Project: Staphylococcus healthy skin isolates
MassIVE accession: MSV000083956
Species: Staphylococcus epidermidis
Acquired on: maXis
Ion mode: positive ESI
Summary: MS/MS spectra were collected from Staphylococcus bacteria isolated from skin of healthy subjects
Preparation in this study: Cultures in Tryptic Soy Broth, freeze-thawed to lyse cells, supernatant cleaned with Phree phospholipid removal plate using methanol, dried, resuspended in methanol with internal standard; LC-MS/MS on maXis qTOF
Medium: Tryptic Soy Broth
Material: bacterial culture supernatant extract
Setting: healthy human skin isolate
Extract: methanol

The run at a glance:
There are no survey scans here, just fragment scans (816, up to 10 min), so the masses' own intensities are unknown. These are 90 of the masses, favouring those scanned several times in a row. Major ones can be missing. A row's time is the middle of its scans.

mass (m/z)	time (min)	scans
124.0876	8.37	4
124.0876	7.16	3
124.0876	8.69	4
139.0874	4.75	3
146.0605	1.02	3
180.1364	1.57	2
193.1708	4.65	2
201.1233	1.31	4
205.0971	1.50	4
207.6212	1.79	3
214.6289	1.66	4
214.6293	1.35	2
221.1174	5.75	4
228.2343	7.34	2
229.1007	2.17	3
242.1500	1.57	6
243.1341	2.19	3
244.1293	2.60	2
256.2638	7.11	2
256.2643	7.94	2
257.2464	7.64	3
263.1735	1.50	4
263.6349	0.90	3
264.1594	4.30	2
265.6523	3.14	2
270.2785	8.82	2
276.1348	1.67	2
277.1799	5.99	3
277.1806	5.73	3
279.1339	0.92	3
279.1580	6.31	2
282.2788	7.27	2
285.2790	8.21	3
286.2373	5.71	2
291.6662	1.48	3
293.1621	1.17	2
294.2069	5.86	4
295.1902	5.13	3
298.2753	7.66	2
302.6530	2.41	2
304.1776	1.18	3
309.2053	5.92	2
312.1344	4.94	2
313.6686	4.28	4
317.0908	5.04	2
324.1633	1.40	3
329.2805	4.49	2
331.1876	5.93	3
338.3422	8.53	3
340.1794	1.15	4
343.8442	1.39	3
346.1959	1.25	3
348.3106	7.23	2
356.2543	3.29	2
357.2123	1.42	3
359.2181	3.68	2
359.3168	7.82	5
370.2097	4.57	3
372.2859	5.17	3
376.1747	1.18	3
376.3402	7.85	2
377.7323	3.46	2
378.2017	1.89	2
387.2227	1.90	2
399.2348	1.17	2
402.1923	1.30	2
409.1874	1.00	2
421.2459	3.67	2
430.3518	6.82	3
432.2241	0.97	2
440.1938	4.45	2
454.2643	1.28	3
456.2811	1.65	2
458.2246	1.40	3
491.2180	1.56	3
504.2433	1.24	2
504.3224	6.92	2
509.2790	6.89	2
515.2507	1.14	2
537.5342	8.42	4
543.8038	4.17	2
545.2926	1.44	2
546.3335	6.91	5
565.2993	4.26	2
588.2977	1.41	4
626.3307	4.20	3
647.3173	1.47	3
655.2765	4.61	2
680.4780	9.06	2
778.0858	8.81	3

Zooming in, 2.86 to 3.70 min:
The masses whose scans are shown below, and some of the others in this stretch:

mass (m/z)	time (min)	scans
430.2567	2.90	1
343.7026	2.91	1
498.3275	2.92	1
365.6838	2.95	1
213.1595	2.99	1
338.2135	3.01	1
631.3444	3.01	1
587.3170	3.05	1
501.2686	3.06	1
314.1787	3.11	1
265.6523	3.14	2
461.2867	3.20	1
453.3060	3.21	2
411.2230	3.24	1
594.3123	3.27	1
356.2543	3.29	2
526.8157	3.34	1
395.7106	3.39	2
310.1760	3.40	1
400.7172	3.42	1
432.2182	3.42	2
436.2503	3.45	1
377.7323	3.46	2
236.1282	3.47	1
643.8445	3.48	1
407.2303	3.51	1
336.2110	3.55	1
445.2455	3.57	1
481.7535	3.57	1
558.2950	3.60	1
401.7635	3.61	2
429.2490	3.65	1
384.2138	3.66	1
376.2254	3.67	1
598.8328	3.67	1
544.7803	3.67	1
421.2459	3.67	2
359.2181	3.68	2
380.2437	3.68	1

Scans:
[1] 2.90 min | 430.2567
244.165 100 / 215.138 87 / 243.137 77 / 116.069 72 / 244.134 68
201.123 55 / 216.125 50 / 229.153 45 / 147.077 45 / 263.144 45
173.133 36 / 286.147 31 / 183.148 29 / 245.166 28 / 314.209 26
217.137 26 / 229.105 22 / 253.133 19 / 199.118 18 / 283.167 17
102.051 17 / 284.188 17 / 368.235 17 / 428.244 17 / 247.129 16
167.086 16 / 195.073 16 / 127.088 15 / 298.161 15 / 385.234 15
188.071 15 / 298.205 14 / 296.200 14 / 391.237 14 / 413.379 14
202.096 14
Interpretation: Precursor loses CH3NO to 385.234. Low-mass fragments fit 116.069 C5H10NO2+. No confident formula. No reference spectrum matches.

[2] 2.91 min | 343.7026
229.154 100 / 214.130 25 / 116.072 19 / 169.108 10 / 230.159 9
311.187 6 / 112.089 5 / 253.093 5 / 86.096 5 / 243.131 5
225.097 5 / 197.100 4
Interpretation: Low-mass fragments fit 116.072 C5H10NO2+, 86.096 C5H12N+. No confident formula. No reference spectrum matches.

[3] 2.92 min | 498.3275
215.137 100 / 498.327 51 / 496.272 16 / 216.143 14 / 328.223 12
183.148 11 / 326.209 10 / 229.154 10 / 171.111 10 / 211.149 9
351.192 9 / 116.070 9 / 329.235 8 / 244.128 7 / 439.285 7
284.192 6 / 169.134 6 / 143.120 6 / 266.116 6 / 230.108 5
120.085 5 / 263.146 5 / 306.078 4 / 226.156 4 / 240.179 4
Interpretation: Ion C24H44N5O6+, likely [M+H]+ of C24H43N5O6; structure open.
Annotated peaks: 116.070 = C5H10NO2+; 169.134 = C9H17N2O+; 183.148 = C10H19N2O+; 211.149 = C16H19+; 226.156 = C11H20N3O2+; 229.154 = C11H21N2O3+; 240.179 = C11H22N5O+; 244.128 = C10H18N3O4+; 263.146 = C12H23O6+; 284.192 = C9H26N5O5+; 351.192 = C18H27N2O5+; 498.327 = precursor

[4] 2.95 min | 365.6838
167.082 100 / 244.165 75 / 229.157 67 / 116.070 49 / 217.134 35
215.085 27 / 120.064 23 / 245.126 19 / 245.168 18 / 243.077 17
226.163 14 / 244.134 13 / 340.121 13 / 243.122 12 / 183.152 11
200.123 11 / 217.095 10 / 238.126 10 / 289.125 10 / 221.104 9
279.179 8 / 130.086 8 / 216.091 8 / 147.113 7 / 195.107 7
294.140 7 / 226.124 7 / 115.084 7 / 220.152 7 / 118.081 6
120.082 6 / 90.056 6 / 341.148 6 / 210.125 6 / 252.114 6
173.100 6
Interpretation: Low-mass fragments fit 120.064 C4H10NO3+, 116.070 C5H10NO2+, 90.056 C3H8NO2+. No confident formula. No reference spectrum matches.

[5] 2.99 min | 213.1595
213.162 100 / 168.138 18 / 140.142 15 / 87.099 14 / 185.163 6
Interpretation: Likely Brivaracetam, CCCC1CC(=O)N(C(CC)C(N)=O)C1 (C11H20N2O2, [M+H]+). Likely class: Carboxylic acids and derivatives.
Possible structures for C11H20N2O2 [M+H]+ (probability): Brivaracetam, CCCC1CC(=O)N(C(CC)C(N)=O)C1: 72%; 2-[(4S)-2-oxo-4-propan-2-ylpyrrolidin-1-yl]butanamide, CCC(C(N)=O)N1CC(C(C)C)CC1=O: 4%; something else: 24%
Annotated peaks: 140.142 = C9H18N+ (loss of C2H3NO2); 168.138 = C10H18NO+ (loss of CH3NO); 185.163 = C10H21N2O+ (loss of CO); 213.162 = precursor

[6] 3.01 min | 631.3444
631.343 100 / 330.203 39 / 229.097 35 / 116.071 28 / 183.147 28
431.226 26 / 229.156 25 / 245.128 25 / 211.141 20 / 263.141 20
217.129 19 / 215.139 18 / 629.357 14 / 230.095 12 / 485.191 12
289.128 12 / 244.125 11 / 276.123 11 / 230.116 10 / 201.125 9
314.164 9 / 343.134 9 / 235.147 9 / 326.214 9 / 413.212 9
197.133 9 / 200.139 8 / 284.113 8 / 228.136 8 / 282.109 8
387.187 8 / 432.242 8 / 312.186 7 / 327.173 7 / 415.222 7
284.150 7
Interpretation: Ion C31H47N6O8+, likely [M+H]+ of C31H46N6O8; structure open. Likely class: Polypeptides. This scan alone may not settle the call.
Annotated peaks: 116.071 = C5H10NO2+; 200.139 = C9H18N3O2+; 211.141 = C6H19N4O4+; 215.139 = C10H19N2O3+; 217.129 = C8H17N4O3+; 229.097 = C13H13N2O2+; 230.095 = C17H12N+; 230.116 = C14H16NO2+; 235.147 = C18H19+; 244.125 = C5H18N5O6+; 245.128 = C14H17N2O2+; 312.186 = C10H26N5O6+; 485.191 = C25H29N2O8+; 631.343 = precursor

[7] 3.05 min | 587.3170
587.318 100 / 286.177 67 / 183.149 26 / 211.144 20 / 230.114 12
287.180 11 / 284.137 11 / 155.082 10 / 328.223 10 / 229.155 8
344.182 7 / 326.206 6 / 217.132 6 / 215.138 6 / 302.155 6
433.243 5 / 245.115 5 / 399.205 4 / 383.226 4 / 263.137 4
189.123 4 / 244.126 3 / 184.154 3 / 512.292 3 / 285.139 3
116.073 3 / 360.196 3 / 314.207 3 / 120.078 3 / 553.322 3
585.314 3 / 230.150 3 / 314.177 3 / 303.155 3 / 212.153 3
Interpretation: Ion C29H43N6O7+, likely [M+H]+ of C29H42N6O7; structure open. Likely class: Polypeptides. This scan alone may not settle the call.
Annotated peaks: 155.082 = C7H11N2O2+; 183.149 = C10H19N2O+; 189.123 = C8H17N2O3+; 211.144 = C11H19N2O2+; 215.138 = C10H19N2O3+; 229.155 = C11H21N2O3+; 230.114 = C9H16N3O4+; 230.150 = C10H20N3O3+; 244.126 = C5H18N5O6+; 302.155 = C21H20NO+; 314.177 = C19H24NO3+; 314.207 = C15H28N3O4+; 360.196 = C24H26NO2+; 512.292 = C27H38N5O5+ (loss of C2H5NO2)

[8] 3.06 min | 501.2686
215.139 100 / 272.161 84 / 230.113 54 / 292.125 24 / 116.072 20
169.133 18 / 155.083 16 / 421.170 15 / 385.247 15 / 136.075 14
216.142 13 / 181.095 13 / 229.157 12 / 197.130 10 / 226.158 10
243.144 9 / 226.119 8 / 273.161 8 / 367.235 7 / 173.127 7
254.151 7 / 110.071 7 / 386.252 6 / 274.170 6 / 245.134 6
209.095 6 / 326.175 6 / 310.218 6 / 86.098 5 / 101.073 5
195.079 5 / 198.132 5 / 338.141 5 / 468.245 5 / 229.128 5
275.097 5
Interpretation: Ion C21H37N6O8+, likely [M+H]+ of C21H36N6O8; structure open. This scan alone may not settle the call.
Annotated peaks: 110.071 = C5H8N3+; 116.072 = C5H10NO2+; 136.075 = C8H10NO+; 155.083 = C7H11N2O2+; 169.133 = C9H17N2O+; 173.127 = C8H17N2O2+; 195.079 = C14H11O+; 209.095 = C15H13O+; 215.139 = C10H19N2O3+; 226.119 = C10H16N3O3+; 226.158 = C16H20N+; 229.128 = C9H17N4O3+; 230.113 = C9H16N3O4+; 243.144 = C10H19N4O3+; 292.125 = C9H18N5O6+; 385.247 = C18H33N4O5+

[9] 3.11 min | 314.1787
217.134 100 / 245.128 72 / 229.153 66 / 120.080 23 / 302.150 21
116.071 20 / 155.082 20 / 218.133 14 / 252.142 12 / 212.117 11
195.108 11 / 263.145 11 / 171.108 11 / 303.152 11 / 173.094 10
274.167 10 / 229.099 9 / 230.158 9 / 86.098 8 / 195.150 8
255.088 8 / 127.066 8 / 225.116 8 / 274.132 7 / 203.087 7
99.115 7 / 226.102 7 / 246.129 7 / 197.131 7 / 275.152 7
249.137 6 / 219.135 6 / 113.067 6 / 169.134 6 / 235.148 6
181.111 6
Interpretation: Low-mass fragments fit 116.071 C5H10NO2+, 99.115 C7H15+. No confident formula. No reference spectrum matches.

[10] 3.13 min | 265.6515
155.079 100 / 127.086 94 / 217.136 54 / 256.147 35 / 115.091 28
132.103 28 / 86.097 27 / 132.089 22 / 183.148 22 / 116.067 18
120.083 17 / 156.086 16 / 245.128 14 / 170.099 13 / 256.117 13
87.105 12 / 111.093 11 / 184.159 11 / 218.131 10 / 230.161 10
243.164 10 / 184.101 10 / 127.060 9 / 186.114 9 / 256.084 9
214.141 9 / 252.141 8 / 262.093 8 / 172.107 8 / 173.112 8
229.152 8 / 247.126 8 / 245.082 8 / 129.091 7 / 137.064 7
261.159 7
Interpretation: No confident formula. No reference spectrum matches.

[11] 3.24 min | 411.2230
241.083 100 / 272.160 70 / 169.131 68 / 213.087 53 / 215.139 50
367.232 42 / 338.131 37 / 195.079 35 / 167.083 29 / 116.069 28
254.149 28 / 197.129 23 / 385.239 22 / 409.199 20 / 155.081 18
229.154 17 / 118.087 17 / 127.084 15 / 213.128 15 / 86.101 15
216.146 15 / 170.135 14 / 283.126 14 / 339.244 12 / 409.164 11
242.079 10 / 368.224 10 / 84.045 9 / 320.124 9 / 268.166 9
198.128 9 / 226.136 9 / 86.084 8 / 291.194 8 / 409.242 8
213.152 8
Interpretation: Precursor loses CO2 to 367.232. Low-mass fragments fit 118.087 C5H12NO2+, 116.069 C5H10NO2+, 84.045 C4H6NO+. No confident formula. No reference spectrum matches.

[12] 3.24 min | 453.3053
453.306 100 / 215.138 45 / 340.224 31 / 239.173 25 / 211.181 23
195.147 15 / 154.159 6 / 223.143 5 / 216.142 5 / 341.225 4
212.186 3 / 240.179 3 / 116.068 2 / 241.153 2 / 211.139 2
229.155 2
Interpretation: Ion C23H41N4O5+, likely [M+H]+ of C23H40N4O5; structure open.
Annotated peaks: 154.159 = C10H20N+; 195.147 = C11H19N2O+; 211.139 = C6H19N4O4+; 211.181 = C12H23N2O+; 215.138 = C10H19N2O3+; 223.143 = C12H19N2O2+; 229.155 = C11H21N2O3+; 453.306 = precursor

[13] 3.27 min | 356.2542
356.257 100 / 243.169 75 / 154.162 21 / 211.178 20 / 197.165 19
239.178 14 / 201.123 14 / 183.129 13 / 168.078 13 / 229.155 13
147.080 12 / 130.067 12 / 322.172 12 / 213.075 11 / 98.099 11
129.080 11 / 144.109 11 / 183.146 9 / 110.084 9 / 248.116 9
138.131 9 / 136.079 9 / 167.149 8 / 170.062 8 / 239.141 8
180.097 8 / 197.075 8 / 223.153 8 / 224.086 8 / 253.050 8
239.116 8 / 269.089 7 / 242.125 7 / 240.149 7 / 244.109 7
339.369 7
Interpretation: Ion C18H34N3O4+, likely [M+H]+ of C18H33N3O4; structure open. Likely class: Carboxylic acids and derivatives. This scan alone may not settle the call.
Annotated peaks: 130.067 = C9H8N+; 147.080 = C10H11O+; 168.078 = C7H10N3O2+; 170.062 = C11H8NO+; 180.097 = C5H14N3O4+; 197.165 = C11H21N2O+; 201.123 = C9H17N2O3+; 211.178 = C12H23N2O+; 229.155 = C11H21N2O3+; 239.141 = C12H19N2O3+; 240.149 = C15H18N3+; 243.169 = C12H23N2O3+; 356.257 = precursor

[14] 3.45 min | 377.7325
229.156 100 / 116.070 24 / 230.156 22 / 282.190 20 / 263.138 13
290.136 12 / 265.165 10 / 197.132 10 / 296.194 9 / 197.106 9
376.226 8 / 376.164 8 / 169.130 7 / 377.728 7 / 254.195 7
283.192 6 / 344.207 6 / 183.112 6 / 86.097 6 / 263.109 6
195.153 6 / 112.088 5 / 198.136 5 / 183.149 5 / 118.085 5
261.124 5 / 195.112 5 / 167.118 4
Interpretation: Low-mass fragments fit 118.085 C5H12NO2+, 116.070 C5H10NO2+, 86.097 C5H12N+. No confident formula. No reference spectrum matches.

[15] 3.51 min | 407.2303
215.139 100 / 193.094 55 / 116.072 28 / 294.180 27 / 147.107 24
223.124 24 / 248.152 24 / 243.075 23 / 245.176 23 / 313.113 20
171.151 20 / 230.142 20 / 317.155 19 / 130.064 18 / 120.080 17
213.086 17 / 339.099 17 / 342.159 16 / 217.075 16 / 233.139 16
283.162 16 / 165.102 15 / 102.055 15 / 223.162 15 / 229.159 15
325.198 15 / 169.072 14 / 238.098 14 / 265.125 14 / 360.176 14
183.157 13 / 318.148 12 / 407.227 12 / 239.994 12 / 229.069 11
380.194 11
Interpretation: Precursor loses C6H10O5 to 245.176. Low-mass fragments fit 116.072 C5H10NO2+, 102.055 C4H8NO2+. No confident formula. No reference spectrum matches.

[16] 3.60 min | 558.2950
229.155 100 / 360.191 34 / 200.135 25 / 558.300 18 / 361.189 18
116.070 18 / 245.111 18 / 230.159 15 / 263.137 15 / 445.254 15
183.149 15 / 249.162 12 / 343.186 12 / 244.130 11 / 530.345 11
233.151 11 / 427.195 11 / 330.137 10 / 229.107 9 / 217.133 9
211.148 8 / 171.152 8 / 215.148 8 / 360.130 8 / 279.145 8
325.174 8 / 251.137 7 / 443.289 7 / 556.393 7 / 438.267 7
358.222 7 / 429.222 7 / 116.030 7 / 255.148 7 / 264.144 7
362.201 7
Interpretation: Best ion formula, uncertain: C28H40N5O7+. This scan alone may not settle the call.
Annotated peaks: 116.070 = C5H10NO2+; 183.149 = C10H19N2O+; 211.148 = C16H19+; 215.148 = C9H19N4O2+; 217.133 = C13H17N2O+; 229.155 = C11H21N2O3+; 249.162 = C19H21+; 255.148 = C16H19N2O+; 360.130 = C16H18N5O5+; 427.195 = C22H27N4O5+; 443.289 = C26H39N2O4+

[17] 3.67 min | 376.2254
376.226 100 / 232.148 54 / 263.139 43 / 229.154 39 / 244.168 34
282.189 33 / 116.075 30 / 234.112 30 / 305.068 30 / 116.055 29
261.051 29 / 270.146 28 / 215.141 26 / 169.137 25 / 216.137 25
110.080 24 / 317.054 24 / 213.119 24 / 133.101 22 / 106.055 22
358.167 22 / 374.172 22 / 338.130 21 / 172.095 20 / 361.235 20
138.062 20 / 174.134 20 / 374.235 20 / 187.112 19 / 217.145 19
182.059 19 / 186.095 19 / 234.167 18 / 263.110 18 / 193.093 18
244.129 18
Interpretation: Best ion formula, uncertain: C20H30N3O4+. This scan alone may not settle the call.
Annotated peaks: 133.101 = C10H13+; 172.095 = C8H14NO3+; 182.059 = C12H8NO+; 187.112 = C13H15O+; 216.137 = C14H18NO+; 217.145 = C11H21O4+; 229.154 = C11H21N2O3+; 234.112 = C13H16NO3+; 234.167 = C11H24NO4+; 244.129 = C10H18N3O4+; 263.139 = C14H19N2O3+; 376.226 = precursor

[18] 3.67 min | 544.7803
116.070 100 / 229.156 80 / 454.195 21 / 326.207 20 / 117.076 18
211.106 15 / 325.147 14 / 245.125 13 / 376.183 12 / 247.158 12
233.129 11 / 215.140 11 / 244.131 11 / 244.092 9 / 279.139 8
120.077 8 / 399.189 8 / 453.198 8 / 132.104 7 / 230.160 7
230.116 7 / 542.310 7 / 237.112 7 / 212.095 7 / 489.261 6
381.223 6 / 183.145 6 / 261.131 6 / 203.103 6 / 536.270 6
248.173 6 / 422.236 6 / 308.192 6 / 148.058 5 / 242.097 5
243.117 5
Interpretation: Low-mass fragments fit 132.104 C6H14NO2+, 116.070 C5H10NO2+. No confident formula. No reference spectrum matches.

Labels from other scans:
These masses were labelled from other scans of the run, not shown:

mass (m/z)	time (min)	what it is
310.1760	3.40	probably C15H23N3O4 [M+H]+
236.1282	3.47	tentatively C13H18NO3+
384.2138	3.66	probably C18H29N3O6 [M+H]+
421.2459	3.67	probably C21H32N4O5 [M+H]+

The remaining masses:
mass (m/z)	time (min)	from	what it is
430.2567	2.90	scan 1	unassigned
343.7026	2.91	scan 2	unassigned
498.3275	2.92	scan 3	probably C24H43N5O6 [M+H]+
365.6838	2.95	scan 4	unassigned
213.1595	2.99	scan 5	likely Brivaracetam, C11H20N2O2 [M+H]+
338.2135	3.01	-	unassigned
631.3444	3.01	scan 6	probably C31H46N6O8 [M+H]+
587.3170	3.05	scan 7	probably C29H42N6O7 [M+H]+
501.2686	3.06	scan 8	probably C21H36N6O8 [M+H]+
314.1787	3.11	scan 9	unassigned
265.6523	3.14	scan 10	unassigned
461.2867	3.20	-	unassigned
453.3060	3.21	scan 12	probably C23H40N4O5 [M+H]+
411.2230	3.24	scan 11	unassigned
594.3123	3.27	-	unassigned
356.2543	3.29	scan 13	probably C18H33N3O4 [M+H]+
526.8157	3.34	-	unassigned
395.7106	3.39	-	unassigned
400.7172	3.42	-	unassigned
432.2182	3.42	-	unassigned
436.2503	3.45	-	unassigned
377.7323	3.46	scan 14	unassigned
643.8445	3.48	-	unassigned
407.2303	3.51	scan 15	unassigned
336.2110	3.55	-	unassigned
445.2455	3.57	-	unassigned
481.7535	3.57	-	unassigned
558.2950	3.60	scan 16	tentatively C28H40N5O7+
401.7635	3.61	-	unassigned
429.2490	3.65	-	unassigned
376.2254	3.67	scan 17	tentatively C20H30N3O4+
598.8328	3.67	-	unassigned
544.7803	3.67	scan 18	unassigned
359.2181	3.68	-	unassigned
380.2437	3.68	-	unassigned